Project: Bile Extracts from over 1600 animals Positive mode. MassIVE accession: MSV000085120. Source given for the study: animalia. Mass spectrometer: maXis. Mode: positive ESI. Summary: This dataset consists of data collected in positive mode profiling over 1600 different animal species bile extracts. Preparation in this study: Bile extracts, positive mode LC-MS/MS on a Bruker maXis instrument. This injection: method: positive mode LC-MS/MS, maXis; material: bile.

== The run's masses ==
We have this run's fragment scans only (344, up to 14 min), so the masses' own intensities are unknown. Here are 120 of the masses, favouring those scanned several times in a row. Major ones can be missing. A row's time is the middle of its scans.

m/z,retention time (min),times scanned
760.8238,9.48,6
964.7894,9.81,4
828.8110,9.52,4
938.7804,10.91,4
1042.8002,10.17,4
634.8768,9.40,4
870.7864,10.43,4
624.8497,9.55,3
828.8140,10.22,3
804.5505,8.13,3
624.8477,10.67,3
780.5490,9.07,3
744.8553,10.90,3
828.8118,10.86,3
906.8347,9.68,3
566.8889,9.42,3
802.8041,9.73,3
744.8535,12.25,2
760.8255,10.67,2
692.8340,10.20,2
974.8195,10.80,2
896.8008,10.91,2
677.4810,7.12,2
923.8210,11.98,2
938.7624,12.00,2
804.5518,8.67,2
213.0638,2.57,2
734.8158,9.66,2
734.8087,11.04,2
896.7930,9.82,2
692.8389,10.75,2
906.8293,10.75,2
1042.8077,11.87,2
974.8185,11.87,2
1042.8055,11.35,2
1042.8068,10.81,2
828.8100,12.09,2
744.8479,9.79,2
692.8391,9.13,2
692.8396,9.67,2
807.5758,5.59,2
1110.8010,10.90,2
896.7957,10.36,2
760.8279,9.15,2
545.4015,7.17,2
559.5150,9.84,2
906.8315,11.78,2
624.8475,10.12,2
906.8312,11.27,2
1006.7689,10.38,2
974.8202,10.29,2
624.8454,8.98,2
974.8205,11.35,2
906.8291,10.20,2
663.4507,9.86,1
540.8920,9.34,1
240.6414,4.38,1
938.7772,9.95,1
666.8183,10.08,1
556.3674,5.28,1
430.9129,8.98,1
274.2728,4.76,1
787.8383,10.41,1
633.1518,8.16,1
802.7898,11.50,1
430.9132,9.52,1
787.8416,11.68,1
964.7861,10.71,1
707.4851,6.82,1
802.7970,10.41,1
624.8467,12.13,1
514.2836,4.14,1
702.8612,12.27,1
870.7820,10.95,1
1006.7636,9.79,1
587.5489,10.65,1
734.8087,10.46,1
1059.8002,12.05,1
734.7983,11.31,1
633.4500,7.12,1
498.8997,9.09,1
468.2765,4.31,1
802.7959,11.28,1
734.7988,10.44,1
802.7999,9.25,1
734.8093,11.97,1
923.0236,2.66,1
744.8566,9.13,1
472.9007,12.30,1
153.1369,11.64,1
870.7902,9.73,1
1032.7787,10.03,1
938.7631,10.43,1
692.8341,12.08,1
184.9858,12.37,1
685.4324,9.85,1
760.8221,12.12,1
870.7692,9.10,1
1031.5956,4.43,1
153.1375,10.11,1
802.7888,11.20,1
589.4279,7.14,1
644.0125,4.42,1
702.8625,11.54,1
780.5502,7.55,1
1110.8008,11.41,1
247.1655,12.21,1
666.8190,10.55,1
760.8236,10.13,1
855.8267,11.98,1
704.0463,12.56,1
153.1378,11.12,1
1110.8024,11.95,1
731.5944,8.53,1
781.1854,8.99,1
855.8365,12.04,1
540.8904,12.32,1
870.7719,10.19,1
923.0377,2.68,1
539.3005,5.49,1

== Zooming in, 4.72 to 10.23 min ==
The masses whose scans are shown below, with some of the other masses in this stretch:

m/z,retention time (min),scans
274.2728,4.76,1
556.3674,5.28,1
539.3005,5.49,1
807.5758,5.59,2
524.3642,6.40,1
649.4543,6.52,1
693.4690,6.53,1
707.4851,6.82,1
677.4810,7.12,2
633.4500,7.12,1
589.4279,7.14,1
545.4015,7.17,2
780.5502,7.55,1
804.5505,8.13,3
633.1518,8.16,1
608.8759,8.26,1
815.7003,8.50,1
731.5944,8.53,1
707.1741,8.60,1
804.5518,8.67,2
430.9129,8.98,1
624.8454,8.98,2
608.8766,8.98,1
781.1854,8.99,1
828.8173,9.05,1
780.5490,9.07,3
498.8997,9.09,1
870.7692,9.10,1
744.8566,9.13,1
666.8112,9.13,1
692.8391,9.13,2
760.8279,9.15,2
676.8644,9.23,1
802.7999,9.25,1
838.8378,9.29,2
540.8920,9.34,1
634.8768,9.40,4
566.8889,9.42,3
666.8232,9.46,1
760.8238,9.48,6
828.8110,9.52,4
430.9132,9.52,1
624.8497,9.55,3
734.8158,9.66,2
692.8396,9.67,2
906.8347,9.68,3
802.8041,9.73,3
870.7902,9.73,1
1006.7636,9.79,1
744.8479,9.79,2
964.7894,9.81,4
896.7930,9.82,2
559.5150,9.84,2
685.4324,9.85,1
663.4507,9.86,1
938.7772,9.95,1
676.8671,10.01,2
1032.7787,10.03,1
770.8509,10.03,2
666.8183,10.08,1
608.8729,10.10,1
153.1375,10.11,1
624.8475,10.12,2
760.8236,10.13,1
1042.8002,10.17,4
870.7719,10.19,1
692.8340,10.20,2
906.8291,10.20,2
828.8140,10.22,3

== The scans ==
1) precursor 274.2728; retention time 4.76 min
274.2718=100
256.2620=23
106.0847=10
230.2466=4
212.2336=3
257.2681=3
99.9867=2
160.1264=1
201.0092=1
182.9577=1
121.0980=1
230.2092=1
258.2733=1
[M+H]+ of C16H35NO2; a weak lead is Lauryldiethanolamine, CCCCCCCCCCCCN(CCO)CCO or something close to it. Confidence 0.67.
Assigned peaks:
  m/z 106.0847 C4H12NO2+ (C12H24 lost)
  m/z 230.2092 C13H28NO2+ (C3H8 lost)
  m/z 230.2466 C14H32NO+ (C2H4O lost)
  m/z 256.2620 C16H34NO+ (H2O lost)
  m/z 274.2718 C16H36NO2+ (precursor)

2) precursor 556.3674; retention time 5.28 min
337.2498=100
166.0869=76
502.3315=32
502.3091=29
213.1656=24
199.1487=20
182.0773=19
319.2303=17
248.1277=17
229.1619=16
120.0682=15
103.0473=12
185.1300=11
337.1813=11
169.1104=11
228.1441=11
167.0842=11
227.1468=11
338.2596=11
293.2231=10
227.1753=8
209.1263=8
[M+H]+ of C33H49NO6, probably Phe-CA, CC(CCC(=O)NC(Cc1ccccc1)C(=O)O)C1CCC2C3C(O)CC4CC(O)CCC4(C)C3CC(O)C12C. Confidence 0.74. Class: Steroids and steroid derivatives. This scan alone may not settle the call.
Candidates for C33H49NO6 [M+H]+, with the chance of each:
  0.74 Phe-CA, CC(CCC(=O)NC(Cc1ccccc1)C(=O)O)C1CCC2C3C(O)CC4CC(O)CCC4(C)C3CC(O)C12C
  0.26 something else
Assigned peaks:
  m/z 166.0869 C9H12NO2+ from *NC(Cc1ccccc1)C(=O)O
  m/z 167.0842 C13H11+
  m/z 199.1487 C15H19+
  m/z 248.1277 C14H18NO3+ from *C(C)CCC(=O)NC(Cc1ccccc1)C(=O)O
  m/z 293.2231 C22H29+
  m/z 337.1813 C22H25O3+
  m/z 337.2498 C24H33O+
  m/z 502.3315 C33H44NO3+ (3 H2O lost)

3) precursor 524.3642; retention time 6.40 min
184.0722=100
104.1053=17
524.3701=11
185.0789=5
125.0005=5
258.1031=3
Ion formula C26H55NO7P+; adduct and structure open. Confidence 0.94. Class: Glycerophospholipids. This scan alone may not settle the call.
Assigned peaks:
  m/z 104.1053 C5H14NO+
  m/z 125.0005 C2H6O4P+
  m/z 184.0722 C5H15NO4P+
  m/z 185.0789 C9H13O4+
  m/z 524.3701 C26H55NO7P+ (precursor)

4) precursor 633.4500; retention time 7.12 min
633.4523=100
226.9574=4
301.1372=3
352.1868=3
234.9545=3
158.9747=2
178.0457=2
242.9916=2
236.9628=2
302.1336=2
Ion formula C32H66NaO10+; adduct and structure open. This ion alone may not settle the call.

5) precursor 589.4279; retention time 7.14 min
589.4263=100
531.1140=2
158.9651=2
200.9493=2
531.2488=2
Ion formula C30H62NaO9+; adduct and structure open. This ion alone may not settle the call.

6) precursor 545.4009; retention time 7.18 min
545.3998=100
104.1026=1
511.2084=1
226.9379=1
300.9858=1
Tentative composition C28H58NaO8+. This ion alone may not settle the call.

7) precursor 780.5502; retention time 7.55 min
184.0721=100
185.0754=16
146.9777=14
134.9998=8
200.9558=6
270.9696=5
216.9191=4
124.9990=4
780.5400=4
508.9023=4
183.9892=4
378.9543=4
Likely formula C44H78NO8P ([M+H]+, ion C44H79NO8P+). Confidence 0.82. Class: Glycerophospholipids. This scan alone may not settle the call.
Assigned peaks:
  m/z 124.9990 C2H6O4P+
  m/z 184.0721 C5H15NO4P+

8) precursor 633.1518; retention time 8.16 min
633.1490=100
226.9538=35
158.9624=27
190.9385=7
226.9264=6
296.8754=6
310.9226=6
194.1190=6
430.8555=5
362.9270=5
Likely siloxane background ion. This scan alone may not settle the call. Confidence 0.93.

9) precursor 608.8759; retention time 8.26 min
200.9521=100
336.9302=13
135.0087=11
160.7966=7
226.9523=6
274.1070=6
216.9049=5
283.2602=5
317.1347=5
Likely inorganic or metal-containing ion. Confidence 0.80.

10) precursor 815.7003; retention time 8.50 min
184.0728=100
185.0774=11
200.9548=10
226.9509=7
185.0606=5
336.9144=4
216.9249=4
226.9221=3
Likely formula C47H95N2O6P ([M+H]+, ion C47H96N2O6P+). This scan alone may not settle the call. Confidence 0.81.
Assigned peaks:
  m/z 184.0728 C5H15NO4P+
  m/z 185.0606 C12H9O2+

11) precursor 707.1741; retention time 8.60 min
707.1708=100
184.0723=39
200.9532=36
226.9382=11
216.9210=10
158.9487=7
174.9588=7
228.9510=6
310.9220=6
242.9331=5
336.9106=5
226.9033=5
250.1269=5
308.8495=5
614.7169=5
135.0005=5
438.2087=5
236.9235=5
Likely siloxane background ion. This scan alone may not settle the call. Confidence 0.93.

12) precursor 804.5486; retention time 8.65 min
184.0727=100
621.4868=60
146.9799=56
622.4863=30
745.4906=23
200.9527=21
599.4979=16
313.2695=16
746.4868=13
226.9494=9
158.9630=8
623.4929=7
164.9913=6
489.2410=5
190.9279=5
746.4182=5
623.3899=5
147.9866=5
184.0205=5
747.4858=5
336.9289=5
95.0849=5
Likely formula C46H78NO8P ([M+H]+, ion C46H79NO8P+). Confidence 0.89. Class: Glycerophospholipids. This scan alone may not settle the call.
Assigned peaks:
  m/z 95.0849 C7H11+
  m/z 184.0727 C5H15NO4P+
  m/z 489.2410 C27H38O6P+

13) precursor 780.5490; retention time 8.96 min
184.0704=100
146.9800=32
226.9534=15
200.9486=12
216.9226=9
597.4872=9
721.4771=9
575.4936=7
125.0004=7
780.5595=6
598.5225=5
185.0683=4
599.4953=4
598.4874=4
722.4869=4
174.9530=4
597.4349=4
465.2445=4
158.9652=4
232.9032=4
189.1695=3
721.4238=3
Ion formula C44H79NO8P+; adduct and structure open.

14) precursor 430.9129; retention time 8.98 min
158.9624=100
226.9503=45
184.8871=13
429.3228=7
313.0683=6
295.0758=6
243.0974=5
Likely salt cluster ion. Confidence 0.80.

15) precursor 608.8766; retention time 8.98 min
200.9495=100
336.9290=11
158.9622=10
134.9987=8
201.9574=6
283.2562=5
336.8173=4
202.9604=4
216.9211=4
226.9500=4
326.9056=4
Likely inorganic or metal-containing ion. Confidence 0.80.

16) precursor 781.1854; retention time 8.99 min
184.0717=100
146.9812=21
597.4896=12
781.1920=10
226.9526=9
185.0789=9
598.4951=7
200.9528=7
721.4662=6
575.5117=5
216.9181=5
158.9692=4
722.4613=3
Likely siloxane background ion. This scan alone may not settle the call. Confidence 0.93.

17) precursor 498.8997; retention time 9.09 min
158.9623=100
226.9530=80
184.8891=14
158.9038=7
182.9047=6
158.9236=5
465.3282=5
Likely salt cluster ion. Confidence 0.80.

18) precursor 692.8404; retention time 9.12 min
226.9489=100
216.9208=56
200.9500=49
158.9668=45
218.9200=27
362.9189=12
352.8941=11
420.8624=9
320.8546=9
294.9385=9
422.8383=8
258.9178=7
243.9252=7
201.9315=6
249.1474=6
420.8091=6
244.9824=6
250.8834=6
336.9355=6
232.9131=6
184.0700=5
Likely inorganic or metal-containing ion. Confidence 0.80.

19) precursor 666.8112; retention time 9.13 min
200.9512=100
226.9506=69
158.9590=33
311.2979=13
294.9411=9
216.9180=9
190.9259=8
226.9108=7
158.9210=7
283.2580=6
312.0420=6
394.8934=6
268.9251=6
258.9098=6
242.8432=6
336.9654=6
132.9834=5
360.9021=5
Likely inorganic or metal-containing ion. This scan alone may not settle the call. Confidence 0.72.

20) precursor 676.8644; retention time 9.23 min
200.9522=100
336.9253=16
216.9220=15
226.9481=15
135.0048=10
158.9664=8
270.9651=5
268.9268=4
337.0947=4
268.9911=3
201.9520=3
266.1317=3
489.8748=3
Likely inorganic or metal-containing ion. Confidence 0.80.

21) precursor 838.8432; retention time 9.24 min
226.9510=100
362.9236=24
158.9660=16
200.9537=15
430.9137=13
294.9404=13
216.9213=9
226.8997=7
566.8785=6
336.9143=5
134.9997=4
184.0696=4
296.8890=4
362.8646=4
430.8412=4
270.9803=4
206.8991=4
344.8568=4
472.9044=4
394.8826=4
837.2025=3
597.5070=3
Likely salt cluster ion. Confidence 0.89.

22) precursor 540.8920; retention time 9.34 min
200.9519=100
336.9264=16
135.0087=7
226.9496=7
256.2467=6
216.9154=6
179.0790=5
Likely inorganic or metal-containing ion. Confidence 0.80.

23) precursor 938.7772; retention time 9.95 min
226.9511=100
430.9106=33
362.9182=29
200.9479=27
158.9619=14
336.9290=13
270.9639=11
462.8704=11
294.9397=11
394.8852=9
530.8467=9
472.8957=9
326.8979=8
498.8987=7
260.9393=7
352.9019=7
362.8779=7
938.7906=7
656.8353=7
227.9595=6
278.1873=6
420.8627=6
Tentative composition C57H105NNaO7+. This ion alone may not settle the call. Some main peaks are unassigned, so the spectrum may be mixed.

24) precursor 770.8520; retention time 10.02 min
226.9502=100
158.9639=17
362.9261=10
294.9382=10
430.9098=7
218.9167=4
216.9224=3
Likely salt cluster ion. This scan alone may not settle the call. Confidence 0.88.

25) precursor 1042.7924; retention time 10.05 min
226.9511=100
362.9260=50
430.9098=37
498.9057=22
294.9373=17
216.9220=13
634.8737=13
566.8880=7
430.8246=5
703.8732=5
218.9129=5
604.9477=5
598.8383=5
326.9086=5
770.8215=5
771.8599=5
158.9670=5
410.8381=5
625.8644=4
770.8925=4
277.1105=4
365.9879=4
Likely salt cluster ion: C15H13O28F3Na15+. Confidence 0.95.

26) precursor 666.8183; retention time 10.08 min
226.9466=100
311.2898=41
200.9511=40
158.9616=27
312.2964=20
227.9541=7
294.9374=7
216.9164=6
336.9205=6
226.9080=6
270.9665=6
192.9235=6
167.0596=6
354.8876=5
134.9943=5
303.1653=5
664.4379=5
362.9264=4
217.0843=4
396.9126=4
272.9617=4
Likely inorganic or metal-containing ion. Confidence 0.80.

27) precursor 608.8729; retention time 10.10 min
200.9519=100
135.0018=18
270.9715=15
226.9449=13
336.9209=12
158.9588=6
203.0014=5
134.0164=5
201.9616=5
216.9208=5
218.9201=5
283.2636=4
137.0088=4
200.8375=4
Likely inorganic or metal-containing ion. Confidence 0.80.

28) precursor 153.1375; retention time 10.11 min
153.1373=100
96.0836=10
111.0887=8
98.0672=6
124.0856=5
Ion formula C9H17N2+; adduct and structure open. This scan alone may not settle the call.

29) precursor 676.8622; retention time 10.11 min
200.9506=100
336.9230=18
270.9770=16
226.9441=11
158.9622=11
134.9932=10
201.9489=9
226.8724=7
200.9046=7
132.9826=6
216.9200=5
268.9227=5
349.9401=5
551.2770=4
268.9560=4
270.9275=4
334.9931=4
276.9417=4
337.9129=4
Likely inorganic or metal-containing ion. This scan alone may not settle the call. Confidence 0.78.

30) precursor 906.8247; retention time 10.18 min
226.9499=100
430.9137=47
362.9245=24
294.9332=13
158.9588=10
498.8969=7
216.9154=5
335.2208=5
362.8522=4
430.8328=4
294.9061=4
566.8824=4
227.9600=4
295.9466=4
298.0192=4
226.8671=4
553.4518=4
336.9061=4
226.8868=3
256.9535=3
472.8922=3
Likely salt cluster ion. This scan alone may not settle the call. Confidence 0.88.

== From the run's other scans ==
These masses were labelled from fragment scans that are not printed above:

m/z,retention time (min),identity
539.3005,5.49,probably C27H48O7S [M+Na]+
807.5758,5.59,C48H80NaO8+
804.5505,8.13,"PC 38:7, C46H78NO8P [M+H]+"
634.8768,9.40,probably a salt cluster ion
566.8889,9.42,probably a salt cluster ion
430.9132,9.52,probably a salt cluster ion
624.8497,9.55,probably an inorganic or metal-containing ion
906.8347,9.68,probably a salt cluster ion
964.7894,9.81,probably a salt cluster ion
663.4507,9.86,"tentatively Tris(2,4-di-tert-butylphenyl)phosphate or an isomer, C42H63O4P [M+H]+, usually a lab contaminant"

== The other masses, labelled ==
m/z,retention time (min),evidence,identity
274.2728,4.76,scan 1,"tentatively Lauryldiethanolamine or an isomer, C16H35NO2 [M+H]+, usually a lab contaminant"
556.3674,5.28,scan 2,"likely Phe-CA, C33H49NO6 [M+H]+"
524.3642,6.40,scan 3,probably C26H55NO7P+
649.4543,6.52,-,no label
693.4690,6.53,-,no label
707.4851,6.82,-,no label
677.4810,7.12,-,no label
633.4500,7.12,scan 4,probably C32H66NaO10+
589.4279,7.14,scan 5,probably C30H62NaO9+
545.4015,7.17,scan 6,tentatively C28H58NaO8+
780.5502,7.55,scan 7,probably C44H78NO8P [M+H]+
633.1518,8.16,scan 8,probably a siloxane background ion
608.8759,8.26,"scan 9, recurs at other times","probably an inorganic or metal-containing ion (perhaps background, or a peak's tail)"
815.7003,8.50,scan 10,probably C47H95N2O6P [M+H]+
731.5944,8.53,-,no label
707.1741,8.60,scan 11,probably a siloxane background ion
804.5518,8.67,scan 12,probably C46H78NO8P [M+H]+
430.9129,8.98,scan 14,probably a salt cluster ion
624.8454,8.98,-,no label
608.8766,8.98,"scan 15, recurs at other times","probably an inorganic or metal-containing ion (perhaps background, or a peak's tail)"
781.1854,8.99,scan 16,probably a siloxane background ion
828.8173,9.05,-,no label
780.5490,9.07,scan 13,probably C44H79NO8P+
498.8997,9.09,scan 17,probably a salt cluster ion
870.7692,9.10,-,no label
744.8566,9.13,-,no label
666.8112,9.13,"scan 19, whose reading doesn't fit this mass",no label
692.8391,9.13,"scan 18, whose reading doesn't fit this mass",no label
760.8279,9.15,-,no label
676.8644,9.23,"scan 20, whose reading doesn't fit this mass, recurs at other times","no label (perhaps background, or a peak's tail)"
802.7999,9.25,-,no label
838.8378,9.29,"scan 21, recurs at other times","probably a salt cluster ion (perhaps background, or a peak's tail)"
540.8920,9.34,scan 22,probably an inorganic or metal-containing ion
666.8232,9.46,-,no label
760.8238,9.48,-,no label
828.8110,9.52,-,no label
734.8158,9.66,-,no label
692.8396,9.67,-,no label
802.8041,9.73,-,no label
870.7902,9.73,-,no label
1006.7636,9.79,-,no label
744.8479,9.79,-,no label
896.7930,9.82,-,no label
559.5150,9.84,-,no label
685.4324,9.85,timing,"probably [M+Na]+ of the molecule that gives 663.4507 (tentatively Tris(2,4-di-tert-butylphenyl)phosphate or an isomer), usually a lab contaminant"
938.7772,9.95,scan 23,tentatively C57H105NNaO7+ (the spectrum may be mixed)
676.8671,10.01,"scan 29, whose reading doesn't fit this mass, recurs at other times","no label (perhaps background, or a peak's tail)"
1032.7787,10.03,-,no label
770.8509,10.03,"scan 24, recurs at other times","probably a salt cluster ion (perhaps background, or a peak's tail)"
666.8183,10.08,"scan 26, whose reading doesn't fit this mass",no label
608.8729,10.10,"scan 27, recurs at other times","probably an inorganic or metal-containing ion (perhaps background, or a peak's tail)"
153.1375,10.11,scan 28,probably C9H17N2+
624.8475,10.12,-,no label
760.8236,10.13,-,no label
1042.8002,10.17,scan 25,probably a salt cluster ion
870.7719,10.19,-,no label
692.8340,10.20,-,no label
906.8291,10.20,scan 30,probably a salt cluster ion
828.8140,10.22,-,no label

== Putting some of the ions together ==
- At 9.86 min, 2 masses probably come from one molecule, tentatively Tris(2,4-di-tert-butylphenyl)phosphate or an isomer (C42H63O4P), usually a lab contaminant: 663.4507 [M+H]+ and 685.4324 [M+Na]+.